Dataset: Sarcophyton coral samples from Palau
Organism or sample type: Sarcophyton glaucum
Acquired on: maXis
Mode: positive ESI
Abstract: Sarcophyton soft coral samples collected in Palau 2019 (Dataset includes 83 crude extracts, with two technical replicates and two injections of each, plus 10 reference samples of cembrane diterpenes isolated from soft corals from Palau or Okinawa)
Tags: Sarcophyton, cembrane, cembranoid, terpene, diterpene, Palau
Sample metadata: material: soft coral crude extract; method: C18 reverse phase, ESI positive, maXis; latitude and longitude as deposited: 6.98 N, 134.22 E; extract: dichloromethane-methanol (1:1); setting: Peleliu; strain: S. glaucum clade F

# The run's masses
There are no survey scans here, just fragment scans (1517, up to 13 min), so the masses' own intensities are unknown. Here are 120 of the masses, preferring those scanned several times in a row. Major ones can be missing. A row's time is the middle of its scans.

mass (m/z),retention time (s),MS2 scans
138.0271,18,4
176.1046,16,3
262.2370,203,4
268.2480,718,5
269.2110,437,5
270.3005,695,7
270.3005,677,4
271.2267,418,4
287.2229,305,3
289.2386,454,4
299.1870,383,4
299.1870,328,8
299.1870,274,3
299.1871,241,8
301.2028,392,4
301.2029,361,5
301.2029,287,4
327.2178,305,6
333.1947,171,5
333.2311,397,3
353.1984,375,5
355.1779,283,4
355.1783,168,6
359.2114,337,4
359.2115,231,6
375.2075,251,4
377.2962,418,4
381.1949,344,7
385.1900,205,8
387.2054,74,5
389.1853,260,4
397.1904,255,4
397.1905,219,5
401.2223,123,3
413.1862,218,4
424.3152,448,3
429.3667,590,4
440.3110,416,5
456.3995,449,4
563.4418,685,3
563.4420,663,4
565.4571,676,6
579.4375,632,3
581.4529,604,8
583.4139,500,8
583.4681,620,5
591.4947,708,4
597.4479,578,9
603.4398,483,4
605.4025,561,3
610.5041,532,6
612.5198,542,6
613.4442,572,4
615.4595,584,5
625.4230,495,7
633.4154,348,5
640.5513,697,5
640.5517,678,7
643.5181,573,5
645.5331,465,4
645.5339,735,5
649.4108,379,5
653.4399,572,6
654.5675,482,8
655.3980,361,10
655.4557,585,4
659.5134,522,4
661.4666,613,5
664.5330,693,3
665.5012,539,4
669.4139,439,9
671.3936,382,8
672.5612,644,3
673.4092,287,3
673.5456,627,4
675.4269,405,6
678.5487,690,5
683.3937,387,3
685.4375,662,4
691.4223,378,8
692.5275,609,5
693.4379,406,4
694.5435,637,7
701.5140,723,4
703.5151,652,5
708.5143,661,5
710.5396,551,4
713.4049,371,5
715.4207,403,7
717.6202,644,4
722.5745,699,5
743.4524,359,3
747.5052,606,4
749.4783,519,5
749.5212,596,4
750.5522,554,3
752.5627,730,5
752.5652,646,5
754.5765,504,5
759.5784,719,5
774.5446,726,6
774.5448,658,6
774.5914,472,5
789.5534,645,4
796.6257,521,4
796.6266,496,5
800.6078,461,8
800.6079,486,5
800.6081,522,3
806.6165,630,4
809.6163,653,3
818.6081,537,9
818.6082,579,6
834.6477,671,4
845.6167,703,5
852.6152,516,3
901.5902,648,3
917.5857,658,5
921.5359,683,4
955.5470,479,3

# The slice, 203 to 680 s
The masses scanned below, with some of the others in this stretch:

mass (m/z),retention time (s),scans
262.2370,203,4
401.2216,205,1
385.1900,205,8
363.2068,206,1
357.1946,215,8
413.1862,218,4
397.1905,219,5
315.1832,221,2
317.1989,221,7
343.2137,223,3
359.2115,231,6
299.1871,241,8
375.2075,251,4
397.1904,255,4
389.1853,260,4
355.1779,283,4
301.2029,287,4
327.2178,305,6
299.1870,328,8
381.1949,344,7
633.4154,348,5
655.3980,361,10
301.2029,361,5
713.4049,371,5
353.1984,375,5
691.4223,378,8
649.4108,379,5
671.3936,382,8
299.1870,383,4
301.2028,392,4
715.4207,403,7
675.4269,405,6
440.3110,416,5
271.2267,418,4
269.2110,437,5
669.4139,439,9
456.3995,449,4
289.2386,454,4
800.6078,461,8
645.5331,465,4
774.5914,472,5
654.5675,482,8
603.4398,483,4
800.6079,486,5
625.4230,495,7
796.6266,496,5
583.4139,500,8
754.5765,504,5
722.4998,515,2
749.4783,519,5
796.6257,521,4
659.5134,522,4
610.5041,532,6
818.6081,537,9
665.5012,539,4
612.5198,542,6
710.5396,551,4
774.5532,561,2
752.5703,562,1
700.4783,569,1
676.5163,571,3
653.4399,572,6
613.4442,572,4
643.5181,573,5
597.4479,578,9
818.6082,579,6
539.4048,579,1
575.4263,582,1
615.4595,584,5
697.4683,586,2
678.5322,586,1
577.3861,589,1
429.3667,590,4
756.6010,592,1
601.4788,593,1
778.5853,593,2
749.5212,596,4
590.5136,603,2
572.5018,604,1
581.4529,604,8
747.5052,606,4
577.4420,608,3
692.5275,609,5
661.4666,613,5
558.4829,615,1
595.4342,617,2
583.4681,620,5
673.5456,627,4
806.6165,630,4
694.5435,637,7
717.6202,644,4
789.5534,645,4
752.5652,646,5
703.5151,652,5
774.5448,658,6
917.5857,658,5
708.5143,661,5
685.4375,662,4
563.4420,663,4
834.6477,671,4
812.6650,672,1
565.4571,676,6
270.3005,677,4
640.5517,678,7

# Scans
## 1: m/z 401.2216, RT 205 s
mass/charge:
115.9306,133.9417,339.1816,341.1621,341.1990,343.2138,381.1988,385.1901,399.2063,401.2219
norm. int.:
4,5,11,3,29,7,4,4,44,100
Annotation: Losses from the precursor: C2H4O2 to 341.1990. No confident formula. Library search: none.

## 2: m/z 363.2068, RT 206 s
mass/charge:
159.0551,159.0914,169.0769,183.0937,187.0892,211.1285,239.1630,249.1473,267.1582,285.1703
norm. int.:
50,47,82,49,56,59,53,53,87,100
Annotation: By mass alone: 159.0914 C10H11N2+. Often a marker: 159.0914 (tryptophan immonium); isomers are possible. No confident formula. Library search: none.

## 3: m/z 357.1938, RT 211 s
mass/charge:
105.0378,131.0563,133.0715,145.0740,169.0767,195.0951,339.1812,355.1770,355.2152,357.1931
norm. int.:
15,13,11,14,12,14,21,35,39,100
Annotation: No confident formula. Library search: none.

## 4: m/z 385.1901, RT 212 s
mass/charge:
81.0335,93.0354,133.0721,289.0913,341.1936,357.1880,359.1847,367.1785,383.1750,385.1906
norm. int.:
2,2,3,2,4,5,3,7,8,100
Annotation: Losses from the precursor: H2O to 367.1785. By mass alone: 81.0335 C5H5O+. No confident formula. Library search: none.

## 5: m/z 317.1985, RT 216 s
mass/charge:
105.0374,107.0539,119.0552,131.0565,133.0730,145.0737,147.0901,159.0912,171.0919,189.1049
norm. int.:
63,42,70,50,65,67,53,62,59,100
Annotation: By mass alone: 171.0919 C11H11N2+, 159.0912 C10H11N2+. Often a marker: 159.0912 (tryptophan immonium); isomers are possible. No confident formula. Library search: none.

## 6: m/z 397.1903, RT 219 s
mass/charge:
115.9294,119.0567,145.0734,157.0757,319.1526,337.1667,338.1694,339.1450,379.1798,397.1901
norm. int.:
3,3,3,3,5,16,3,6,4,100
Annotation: Losses from the precursor: H2O to 379.1798. By mass alone: 157.0757 C10H9N2+. No confident formula. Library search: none.

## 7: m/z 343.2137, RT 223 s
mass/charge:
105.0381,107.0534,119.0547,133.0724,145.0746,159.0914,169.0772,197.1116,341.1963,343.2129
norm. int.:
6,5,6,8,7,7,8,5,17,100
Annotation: By mass alone: 159.0914 C10H11N2+. Often a marker: 159.0914 (tryptophan immonium); isomers are possible. No confident formula. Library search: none.

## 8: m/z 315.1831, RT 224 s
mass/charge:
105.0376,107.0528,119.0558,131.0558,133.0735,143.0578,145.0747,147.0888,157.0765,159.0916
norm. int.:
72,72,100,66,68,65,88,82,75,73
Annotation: By mass alone: 159.0916 C10H11N2+, 157.0765 C10H9N2+. Often a marker: 159.0916 (tryptophan immonium); isomers are possible. No confident formula. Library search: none.

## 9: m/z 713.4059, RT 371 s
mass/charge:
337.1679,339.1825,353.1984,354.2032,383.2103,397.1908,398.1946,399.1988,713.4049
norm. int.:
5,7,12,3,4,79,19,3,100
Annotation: C38H50FN10O3+ fits the precursor's mass; [M+H]+ of C38H49FN10O3. Structure not assigned.
Peak assignments: 337.1679 C16H22FN4O3+; 383.2103 C19H24FN8+; 713.4049 precursor

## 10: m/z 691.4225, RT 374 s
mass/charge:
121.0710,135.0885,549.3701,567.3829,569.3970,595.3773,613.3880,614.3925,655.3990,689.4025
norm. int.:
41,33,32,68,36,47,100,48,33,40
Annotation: Ion C36H52FN10O3+; neutral C36H51FN10O3, RDBE 16; structure open.
Peak assignments: 567.3829 C32H48FN6O2+; 595.3773 C33H48FN6O3+ loss of C3H4N4; 655.3990 C36H48FN10O+ loss of 2 H2O

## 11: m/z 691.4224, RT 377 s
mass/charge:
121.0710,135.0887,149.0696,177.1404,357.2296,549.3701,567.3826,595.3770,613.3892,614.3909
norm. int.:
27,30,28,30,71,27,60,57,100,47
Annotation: C36H52FN10O3+ fits the precursor's mass; [M+H]+ of C36H51FN10O3. Structure not assigned.
Peak assignments: 177.1404 C8H18FN2O+; 595.3770 C33H48FN6O3+ loss of C3H4N4; 613.3892 C34H46FN10+ loss of C2H6O3

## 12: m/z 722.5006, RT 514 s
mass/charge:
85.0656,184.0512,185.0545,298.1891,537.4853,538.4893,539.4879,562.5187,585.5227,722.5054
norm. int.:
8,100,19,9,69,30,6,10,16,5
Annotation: Level 3: PS 31:0 | C37H72NO10P | [M+H]+.
Peak assignments: 85.0656 C5H9O+; 184.0512 C12H8O2+•; 562.5187 C36H68NO3+

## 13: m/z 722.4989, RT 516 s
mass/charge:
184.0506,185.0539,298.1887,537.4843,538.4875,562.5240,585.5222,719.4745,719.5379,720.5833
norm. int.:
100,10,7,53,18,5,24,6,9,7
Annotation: Fragments are those of a phosphatidylserine. Mass fits PS 31:0, C37H72NO10P, as [M+H]+. Only the total of carbons and double bonds is known.

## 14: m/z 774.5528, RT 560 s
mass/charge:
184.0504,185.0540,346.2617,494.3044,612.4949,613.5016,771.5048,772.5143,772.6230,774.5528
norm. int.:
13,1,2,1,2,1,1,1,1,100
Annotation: Probably HexCer 37:4;O3, C43H77NO9, as [M+Na]+. A better scan would help confirm this.
Peak assignments: 184.0504 C10H9NaO2+•; 612.4949 C37H67NNaO4+; 774.5528 precursor

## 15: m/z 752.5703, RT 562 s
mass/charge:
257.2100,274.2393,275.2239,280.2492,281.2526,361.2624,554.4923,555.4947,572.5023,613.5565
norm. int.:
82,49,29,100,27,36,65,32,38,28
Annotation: Elutes with scan 14, and together they fit one molecule, C43H77NO9, as [M+Na]+ there and [M+H]+ here. So this ion is probably C43H78NO9+.

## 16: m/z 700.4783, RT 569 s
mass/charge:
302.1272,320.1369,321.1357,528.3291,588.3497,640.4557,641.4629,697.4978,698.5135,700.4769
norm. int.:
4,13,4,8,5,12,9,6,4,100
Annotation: Ion formula probably C41H66NO8+. A better scan would help confirm this.

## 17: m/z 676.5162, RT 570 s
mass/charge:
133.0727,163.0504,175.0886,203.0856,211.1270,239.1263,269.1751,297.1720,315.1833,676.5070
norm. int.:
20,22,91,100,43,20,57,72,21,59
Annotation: No confident formula. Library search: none.

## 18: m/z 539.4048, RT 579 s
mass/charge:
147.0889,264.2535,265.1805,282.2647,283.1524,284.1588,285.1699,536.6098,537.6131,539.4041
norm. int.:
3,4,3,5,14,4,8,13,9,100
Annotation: No confident formula. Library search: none.

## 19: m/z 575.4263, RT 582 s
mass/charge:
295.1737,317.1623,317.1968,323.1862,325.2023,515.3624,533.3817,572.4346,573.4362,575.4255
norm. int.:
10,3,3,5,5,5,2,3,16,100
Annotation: No confident formula. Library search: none.

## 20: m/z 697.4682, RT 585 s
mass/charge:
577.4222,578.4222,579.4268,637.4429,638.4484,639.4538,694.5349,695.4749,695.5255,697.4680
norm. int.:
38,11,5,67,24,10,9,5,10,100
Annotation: Ion formula probably C40H66NaO8+. A better scan would help confirm this.
Peak assignments: 577.4222 C36H58NaO4+; 637.4429 C38H62NaO6+ loss of C2H4O2; 697.4680 precursor

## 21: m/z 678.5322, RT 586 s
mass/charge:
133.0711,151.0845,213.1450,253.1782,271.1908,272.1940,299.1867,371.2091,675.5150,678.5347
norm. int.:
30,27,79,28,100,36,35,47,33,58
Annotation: No confident formula. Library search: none.

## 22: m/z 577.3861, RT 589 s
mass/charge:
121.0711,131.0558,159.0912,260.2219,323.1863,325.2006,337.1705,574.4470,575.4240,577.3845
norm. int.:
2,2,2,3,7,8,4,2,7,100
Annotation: By mass alone: 159.0912 C10H11N2+. Often a marker: 159.0912 (tryptophan immonium); isomers are possible. No confident formula. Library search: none.

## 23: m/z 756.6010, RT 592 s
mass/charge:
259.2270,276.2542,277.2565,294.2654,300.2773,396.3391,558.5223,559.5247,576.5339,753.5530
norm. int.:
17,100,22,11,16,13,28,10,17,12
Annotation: Ion formula probably C43H82NO9+. A better scan would help confirm this.
Peak assignments: 259.2270 C15H31O3+; 276.2542 C15H34NO3+; 396.3391 C28H44O+•; 576.5339 C37H70NO3+

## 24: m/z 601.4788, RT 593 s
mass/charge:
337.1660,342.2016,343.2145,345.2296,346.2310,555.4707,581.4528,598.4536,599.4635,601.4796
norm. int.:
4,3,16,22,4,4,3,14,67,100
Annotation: Ranked ion formulas (unconfirmed): C33H65N2O7+ 0.14. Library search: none.

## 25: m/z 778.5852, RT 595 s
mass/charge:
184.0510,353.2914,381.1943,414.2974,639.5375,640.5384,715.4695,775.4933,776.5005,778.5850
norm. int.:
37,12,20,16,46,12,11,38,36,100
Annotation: Ion formula probably C43H81NNaO9+. This ion alone may not settle the call.

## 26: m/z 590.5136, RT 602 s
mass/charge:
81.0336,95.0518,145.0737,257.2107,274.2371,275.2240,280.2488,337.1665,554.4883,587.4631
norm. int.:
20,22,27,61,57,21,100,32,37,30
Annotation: By mass alone: 81.0336 C5H5O+. No confident formula. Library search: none.

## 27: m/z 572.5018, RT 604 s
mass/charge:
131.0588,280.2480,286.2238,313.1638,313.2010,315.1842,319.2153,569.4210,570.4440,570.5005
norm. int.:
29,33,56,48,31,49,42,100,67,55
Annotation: No confident formula. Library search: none.

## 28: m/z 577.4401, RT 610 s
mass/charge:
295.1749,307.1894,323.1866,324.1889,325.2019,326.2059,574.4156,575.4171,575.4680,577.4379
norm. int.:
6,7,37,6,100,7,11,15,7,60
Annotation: No confident formula. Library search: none.

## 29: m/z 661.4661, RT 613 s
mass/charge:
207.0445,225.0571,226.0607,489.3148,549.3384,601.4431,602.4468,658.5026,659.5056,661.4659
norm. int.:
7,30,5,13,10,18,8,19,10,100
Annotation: Ion formula probably C37H66NaO8+.

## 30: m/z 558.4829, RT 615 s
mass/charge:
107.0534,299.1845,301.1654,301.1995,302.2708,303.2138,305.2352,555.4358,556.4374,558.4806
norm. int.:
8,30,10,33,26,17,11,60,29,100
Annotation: No confident formula. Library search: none.

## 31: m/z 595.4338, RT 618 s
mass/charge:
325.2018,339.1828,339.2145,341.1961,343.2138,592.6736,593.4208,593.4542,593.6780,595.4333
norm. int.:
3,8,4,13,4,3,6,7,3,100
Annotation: No confident formula. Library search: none.

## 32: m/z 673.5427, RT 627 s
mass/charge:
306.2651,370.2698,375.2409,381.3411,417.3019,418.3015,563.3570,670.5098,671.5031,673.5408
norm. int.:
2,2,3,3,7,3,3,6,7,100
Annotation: Ion formula probably C42H73O6+. A better scan would help confirm this.

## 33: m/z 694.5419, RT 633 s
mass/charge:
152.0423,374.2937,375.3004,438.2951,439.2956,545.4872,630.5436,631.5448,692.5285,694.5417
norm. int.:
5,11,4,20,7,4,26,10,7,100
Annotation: Likely inorganic or metal-containing ion. A better scan would help confirm this.

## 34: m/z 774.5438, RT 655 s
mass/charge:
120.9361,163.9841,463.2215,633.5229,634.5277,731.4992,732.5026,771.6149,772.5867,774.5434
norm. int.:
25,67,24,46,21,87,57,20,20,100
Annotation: Ion formula probably C45H77NO7P+. A better scan would help confirm this.

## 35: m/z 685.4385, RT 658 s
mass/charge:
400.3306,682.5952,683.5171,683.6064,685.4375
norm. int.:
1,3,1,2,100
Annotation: Ion formula probably C42H63NaO4P+. This ion alone may not settle the call.

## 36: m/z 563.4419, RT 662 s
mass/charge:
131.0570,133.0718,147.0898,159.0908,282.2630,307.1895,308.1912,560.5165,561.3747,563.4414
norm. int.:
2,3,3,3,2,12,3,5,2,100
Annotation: No confident formula. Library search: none.

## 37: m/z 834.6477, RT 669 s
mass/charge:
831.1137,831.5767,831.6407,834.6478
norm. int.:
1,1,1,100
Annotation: Ion formula probably C47H89NNaO9+. This ion alone may not settle the call.

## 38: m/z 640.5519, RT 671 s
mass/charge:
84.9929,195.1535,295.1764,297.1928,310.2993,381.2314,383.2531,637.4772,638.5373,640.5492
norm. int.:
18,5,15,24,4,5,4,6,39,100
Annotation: No confident formula. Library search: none.

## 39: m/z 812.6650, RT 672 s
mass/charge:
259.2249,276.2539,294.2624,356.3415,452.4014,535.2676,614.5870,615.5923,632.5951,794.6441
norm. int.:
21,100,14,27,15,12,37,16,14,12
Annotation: Probably HexCer 41:2;O3, C47H89NO9, as [M+H]+.
Peak assignments: 276.2539 C15H34NO3+; 614.5870 C41H76NO2+

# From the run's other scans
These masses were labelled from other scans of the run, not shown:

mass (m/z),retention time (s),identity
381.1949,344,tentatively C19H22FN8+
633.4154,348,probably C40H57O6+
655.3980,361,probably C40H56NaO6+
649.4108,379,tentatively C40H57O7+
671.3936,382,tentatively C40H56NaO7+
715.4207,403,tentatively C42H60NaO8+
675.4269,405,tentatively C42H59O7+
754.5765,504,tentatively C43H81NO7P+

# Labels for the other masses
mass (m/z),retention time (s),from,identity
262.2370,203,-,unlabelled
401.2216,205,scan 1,unlabelled
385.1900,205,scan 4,unlabelled
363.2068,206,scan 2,unlabelled
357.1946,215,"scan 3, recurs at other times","unlabelled (perhaps background, or a peak's tail)"
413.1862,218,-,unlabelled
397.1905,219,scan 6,unlabelled
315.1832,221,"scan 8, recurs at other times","unlabelled (perhaps background, or a peak's tail)"
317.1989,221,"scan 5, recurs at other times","unlabelled (perhaps background, or a peak's tail)"
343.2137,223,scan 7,unlabelled
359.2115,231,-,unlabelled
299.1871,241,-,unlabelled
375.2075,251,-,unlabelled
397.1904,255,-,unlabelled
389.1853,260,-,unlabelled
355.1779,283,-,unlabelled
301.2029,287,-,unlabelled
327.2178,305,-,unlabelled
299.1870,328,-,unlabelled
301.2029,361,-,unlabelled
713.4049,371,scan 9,probably C38H49FN10O3 [M+H]+
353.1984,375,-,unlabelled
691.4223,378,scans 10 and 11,probably C36H51FN10O3 [M+H]+
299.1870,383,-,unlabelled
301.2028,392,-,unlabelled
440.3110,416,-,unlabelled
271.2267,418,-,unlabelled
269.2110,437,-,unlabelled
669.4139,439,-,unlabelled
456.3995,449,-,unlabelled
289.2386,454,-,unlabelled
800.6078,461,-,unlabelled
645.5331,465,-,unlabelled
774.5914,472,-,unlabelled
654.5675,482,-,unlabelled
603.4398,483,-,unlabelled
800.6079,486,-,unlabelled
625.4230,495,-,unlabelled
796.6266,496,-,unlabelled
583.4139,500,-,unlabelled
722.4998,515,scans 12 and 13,"PS 31:0, C37H72NO10P [M+H]+"
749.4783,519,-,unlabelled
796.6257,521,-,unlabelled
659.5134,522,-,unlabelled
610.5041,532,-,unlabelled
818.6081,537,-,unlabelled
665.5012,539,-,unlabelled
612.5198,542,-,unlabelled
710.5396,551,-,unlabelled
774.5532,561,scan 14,"likely HexCer 37:4;O3, C43H77NO9 [M+Na]+"
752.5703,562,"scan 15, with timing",probably [M+H]+ of the molecule that gives 774.5532 (likely HexCer 37:4;O3)
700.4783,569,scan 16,tentatively C41H66NO8+
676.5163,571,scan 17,unlabelled
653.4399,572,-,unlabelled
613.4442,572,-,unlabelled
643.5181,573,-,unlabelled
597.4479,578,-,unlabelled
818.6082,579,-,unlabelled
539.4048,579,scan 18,unlabelled
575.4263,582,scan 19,unlabelled
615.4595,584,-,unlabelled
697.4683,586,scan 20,tentatively C40H66NaO8+
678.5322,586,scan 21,unlabelled
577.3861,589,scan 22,unlabelled
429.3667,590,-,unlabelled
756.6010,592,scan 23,tentatively C43H82NO9+
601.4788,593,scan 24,unlabelled
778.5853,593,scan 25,tentatively C43H81NNaO9+
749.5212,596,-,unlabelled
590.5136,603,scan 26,unlabelled
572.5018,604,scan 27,unlabelled
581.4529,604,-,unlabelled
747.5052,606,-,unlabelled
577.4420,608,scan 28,unlabelled
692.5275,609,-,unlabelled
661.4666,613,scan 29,tentatively C37H66NaO8+
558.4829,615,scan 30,unlabelled
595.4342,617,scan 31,unlabelled
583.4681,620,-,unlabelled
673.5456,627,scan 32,tentatively C42H73O6+
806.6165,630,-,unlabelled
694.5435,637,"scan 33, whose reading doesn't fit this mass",unlabelled
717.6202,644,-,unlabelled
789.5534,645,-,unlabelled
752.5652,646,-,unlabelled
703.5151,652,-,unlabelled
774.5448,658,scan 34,tentatively C45H77NO7P+
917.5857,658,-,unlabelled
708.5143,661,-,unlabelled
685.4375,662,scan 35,tentatively C42H63NaO4P+
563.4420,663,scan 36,unlabelled
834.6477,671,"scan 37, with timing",probably [M+Na]+ of the molecule that gives 812.6650 (likely HexCer 41:2;O3)
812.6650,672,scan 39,"likely HexCer 41:2;O3, C47H89NO9 [M+H]+"
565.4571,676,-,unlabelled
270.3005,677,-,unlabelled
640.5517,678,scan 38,unlabelled

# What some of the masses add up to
- At 561 s, 2 masses probably come from one molecule, likely HexCer 37:4;O3 (C43H77NO9): 774.5532 [M+Na]+ and 752.5703 [M+H]+.
- At 672 s, 2 masses probably come from one molecule, likely HexCer 41:2;O3 (C47H89NO9): 812.6650 [M+H]+ and 834.6477 [M+Na]+.